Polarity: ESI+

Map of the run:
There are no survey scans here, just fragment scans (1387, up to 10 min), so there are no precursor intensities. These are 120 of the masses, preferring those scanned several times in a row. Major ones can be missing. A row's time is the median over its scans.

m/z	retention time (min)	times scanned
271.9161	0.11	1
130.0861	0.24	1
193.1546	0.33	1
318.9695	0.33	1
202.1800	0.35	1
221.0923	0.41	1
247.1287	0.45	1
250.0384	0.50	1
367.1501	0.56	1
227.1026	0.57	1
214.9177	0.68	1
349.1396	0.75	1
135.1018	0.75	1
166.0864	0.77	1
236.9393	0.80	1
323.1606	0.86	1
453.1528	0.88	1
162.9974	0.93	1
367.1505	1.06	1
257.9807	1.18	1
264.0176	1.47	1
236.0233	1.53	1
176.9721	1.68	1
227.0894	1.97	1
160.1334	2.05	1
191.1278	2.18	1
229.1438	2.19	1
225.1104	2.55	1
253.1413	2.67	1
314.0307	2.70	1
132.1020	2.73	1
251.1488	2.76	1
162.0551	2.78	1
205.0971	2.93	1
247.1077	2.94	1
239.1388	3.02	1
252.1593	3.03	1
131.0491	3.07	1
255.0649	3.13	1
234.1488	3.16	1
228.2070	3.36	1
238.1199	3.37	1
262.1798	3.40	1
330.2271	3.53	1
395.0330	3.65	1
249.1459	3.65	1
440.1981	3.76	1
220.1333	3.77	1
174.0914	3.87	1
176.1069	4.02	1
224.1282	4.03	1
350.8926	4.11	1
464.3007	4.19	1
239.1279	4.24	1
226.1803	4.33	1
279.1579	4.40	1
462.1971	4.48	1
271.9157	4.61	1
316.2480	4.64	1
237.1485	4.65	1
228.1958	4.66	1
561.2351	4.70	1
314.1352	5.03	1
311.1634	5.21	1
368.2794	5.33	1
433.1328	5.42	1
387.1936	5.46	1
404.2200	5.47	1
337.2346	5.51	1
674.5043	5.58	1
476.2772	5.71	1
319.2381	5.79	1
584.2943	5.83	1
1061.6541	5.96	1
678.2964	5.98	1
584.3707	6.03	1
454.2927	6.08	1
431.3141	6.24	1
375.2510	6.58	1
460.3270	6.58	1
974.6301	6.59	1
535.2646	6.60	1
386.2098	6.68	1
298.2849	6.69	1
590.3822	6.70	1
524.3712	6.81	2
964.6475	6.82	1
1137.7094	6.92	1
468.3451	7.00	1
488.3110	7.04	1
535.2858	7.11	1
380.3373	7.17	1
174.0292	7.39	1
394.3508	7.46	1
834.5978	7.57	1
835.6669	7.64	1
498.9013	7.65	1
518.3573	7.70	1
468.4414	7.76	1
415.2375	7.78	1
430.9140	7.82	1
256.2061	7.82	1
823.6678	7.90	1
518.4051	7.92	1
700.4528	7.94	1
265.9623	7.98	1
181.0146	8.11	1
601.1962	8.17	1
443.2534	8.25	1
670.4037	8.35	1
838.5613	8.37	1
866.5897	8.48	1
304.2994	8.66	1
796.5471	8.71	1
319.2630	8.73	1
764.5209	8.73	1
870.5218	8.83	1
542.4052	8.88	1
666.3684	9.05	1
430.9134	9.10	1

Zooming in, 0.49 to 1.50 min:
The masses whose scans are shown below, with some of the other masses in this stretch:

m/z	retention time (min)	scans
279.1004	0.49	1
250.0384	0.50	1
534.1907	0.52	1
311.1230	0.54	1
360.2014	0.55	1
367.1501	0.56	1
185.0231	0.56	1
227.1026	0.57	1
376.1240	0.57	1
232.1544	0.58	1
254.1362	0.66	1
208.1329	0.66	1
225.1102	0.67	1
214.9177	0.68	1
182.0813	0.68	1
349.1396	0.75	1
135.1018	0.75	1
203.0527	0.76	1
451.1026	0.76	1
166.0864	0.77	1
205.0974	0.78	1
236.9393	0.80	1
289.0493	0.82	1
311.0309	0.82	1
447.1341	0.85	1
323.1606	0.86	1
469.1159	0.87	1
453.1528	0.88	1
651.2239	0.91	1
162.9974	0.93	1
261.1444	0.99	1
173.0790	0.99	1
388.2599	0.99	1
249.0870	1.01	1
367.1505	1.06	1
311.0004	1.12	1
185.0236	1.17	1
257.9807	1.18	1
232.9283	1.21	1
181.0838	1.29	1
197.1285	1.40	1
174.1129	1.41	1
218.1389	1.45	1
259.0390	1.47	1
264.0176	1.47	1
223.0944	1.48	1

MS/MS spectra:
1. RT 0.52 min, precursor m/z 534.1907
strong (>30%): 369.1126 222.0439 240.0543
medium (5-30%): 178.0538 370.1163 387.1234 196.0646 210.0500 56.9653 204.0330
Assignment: Formula candidates: C25H32N3O8S+ 0.17. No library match.

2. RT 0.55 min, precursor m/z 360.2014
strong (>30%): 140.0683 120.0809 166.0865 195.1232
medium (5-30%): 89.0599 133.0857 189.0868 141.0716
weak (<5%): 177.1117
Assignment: Small ions: 166.0865 C9H12NO2+, 133.0857 C6H13O3+, 120.0809 C8H10N+, 89.0599 C4H9O2+. No confident formula. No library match.

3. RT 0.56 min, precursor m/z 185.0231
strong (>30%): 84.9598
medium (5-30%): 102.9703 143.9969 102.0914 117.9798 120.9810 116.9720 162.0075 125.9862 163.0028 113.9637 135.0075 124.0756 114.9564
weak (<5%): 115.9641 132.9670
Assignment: Reads as inorganic or metal-containing ion.

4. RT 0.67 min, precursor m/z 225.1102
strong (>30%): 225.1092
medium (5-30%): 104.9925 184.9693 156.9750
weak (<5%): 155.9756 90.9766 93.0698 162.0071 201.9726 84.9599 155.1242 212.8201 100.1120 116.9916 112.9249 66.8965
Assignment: Small ions: 93.0698 C7H9+. No confident formula. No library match.

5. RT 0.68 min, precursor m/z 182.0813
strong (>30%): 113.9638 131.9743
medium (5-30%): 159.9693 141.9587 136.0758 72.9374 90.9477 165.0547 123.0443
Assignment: Composition C9H12NO3+; not identified further. Much of the strong signal is not assigned to this ion.

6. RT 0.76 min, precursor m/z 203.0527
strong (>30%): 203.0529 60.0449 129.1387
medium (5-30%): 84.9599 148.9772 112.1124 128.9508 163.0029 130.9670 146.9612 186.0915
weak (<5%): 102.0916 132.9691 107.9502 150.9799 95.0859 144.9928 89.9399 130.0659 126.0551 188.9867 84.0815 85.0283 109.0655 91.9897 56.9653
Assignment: Reads as calcium adduct ion (CaC6H15N2OS+).

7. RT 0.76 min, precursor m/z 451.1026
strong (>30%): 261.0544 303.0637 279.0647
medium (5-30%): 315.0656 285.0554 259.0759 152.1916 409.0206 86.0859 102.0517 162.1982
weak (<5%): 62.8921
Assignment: No confident formula. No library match.

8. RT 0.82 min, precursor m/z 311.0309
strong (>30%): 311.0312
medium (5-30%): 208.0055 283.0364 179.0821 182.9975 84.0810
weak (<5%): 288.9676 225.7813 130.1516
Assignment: Precursor loses CO to 283.0364. Small ions: 84.0810 C5H10N+. No confident formula. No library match.

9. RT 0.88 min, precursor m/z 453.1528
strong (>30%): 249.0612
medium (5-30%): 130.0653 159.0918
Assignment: Small ions: 159.0918 C10H11N2+, 130.0653 C9H8N+. No confident formula. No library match.

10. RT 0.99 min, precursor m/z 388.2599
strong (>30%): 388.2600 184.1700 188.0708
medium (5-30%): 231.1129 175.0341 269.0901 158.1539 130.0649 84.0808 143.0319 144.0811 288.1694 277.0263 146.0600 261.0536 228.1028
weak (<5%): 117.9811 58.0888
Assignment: C22H34N3O3+; most likely C22H33N3O3 as [M+H]+. No structure assigned.
Peak formulas, by exact mass:
- 84.0808 C5H10N+
- 130.0649 C9H8N+
- 143.0319 C4H5N3O3+•
- 144.0811 C10H10N+
- 146.0600 C9H8NO+
- 158.1539 C9H20NO+
- 184.1700 C11H22NO+
- 188.0708 C11H10NO2+
- 228.1028 C14H14NO2+
- 231.1129 C13H15N2O2+
- 388.2600 C22H34N3O3+ precursor
Chance of each structure for C22H33N3O3 [M+H]+:
- 0.22 CC1(C)CC(O)CC(C)(C)N1CCNC(Cc1c[nH]c2ccccc12)C(=O)O (in silico)
- 0.78 other

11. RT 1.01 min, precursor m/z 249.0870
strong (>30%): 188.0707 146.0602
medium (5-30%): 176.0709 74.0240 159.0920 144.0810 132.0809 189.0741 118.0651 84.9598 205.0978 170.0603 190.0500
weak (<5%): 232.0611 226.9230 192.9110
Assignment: C12H13N2O4+; most likely C12H12N2O4 as [M+H]+. No structure assigned.
Peak formulas, by exact mass:
- 74.0240 C2H4NO2+
- 118.0651 C8H8N+
- 132.0809 C9H10N+
- 144.0810 C10H10N+
- 146.0602 C9H8NO+
- 159.0920 C10H11N2+ loss of C2H2O4
- 170.0603 C11H8NO+ loss of CH5NO3
- 176.0709 C10H10NO2+ loss of C2H3NO2
- 188.0707 C11H10NO2+ loss of CH3NO2
- 190.0500 C10H8NO3+ loss of C2H5NO
- 205.0978 C11H13N2O2+ loss of CO2
- 232.0611 C12H10NO4+ loss of NH3
Chance of each structure for C12H12N2O4 [M+H]+:
- 0.35 3-(2-amino-2-carboxyethyl)indole-1-carboxylic acid, NC(Cc1cn(C(=O)O)c2ccccc12)C(=O)O
- 0.14 2-(carboxyamino)-3-(1H-indol-3-yl)propanoic acid, O=C(O)NC(Cc1c[nH]c2ccccc12)C(=O)O
- 0.51 other

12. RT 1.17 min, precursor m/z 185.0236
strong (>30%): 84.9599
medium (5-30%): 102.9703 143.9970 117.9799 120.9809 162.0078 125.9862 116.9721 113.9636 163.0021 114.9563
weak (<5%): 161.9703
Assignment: Reads as inorganic or metal-containing ion.

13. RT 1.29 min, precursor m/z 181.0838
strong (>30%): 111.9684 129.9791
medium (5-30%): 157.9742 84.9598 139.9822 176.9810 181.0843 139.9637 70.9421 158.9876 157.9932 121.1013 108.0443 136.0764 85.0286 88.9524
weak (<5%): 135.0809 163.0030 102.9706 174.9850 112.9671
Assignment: Reads as inorganic or metal-containing ion. This scan alone may not settle the call.

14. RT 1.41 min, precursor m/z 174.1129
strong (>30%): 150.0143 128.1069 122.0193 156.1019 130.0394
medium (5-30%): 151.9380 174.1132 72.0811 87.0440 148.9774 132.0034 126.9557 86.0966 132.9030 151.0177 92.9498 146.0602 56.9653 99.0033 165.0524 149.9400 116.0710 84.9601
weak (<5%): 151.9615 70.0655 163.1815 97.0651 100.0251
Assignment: C8H16NO3+; most likely C8H15NO3 as [M+H]+. No structure assigned. Much of the strong signal is not assigned to this ion.

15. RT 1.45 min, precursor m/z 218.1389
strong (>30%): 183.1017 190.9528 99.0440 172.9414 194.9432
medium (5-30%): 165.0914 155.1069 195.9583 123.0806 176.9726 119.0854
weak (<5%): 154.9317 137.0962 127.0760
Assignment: C10H20NO4+; most likely C10H16O4 as [M+NH4]+. No structure assigned.
Peak formulas, by exact mass:
- 99.0440 C5H7O2+
- 119.0854 C9H11+
- 123.0806 C8H11O+
- 127.0760 C7H11O2+ loss of C3H9NO2
- 137.0962 C9H13O+
- 155.1069 C9H15O2+ loss of CH5NO2
- 165.0914 C10H13O2+ loss of 2 H2O + NH3
- 183.1017 C10H15O3+ loss of H2O + NH3
Chance of each structure for C10H16O4 [M+NH4]+:
- 0.18 6,9-dioxo-decanoic acid, CC(=O)CCC(=O)CCCCC(=O)O
- 0.82 other

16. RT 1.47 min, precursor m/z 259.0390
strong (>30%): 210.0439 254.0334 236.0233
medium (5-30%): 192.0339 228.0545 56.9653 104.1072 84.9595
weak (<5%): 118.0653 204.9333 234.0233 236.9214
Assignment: Reads as metal adduct ion.

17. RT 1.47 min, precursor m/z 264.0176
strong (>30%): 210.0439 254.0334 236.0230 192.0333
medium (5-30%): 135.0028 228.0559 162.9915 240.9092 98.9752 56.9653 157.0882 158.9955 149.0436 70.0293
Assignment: Precursor loses CO to 236.0230. Small ions: 70.0293 C3H4NO+. No confident formula. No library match.

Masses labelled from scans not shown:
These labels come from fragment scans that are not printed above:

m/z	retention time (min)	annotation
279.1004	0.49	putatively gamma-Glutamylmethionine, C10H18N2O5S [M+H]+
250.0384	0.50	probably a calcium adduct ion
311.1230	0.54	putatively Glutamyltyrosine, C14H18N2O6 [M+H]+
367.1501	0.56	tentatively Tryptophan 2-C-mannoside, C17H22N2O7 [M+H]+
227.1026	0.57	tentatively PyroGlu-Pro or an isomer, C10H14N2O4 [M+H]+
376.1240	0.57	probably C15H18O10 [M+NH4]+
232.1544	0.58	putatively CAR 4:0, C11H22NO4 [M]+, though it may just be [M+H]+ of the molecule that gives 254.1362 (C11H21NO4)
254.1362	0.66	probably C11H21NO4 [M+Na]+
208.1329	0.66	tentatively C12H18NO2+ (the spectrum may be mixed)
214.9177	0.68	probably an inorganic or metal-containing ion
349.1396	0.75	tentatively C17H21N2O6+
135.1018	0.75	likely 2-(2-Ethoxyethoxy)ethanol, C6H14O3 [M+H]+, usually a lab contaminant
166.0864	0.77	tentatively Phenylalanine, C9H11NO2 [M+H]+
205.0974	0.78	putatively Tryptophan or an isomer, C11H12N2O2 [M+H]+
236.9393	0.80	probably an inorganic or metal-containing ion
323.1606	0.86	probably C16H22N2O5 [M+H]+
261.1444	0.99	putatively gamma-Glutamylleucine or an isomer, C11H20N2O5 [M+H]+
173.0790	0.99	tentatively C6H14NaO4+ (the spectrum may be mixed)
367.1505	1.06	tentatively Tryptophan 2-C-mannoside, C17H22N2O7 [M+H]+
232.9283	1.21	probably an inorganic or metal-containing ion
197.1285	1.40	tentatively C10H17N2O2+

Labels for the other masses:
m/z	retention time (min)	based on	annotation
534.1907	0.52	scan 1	unlabelled
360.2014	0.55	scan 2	unlabelled
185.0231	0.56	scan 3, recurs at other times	probably an inorganic or metal-containing ion (perhaps background, or a peak's tail)
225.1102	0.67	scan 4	unlabelled
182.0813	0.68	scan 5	probably C9H12NO3+ (the spectrum may be mixed)
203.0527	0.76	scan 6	probably a calcium adduct ion
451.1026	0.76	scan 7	unlabelled
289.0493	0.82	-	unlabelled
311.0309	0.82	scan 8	unlabelled
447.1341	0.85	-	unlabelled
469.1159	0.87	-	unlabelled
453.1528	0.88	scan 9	unlabelled
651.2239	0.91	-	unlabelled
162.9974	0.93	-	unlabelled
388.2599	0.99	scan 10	probably C22H33N3O3 [M+H]+
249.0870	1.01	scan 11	probably C12H12N2O4 [M+H]+
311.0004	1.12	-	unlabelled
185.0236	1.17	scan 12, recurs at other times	probably an inorganic or metal-containing ion (perhaps background, or a peak's tail)
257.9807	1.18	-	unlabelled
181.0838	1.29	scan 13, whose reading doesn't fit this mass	unlabelled
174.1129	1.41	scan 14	probably C8H15NO3 [M+H]+ (the spectrum may be mixed)
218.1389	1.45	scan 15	probably C10H16O4 [M+NH4]+
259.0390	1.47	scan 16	probably a metal adduct ion
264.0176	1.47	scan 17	unlabelled
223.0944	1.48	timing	probably [M+Na]+ of the molecule that gives 218.1389 (C10H16O4)

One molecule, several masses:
- At 1.45 min, 2 masses probably come from one molecule, C10H16O4: 218.1389 [M+NH4]+ and 223.0944 [M+Na]+.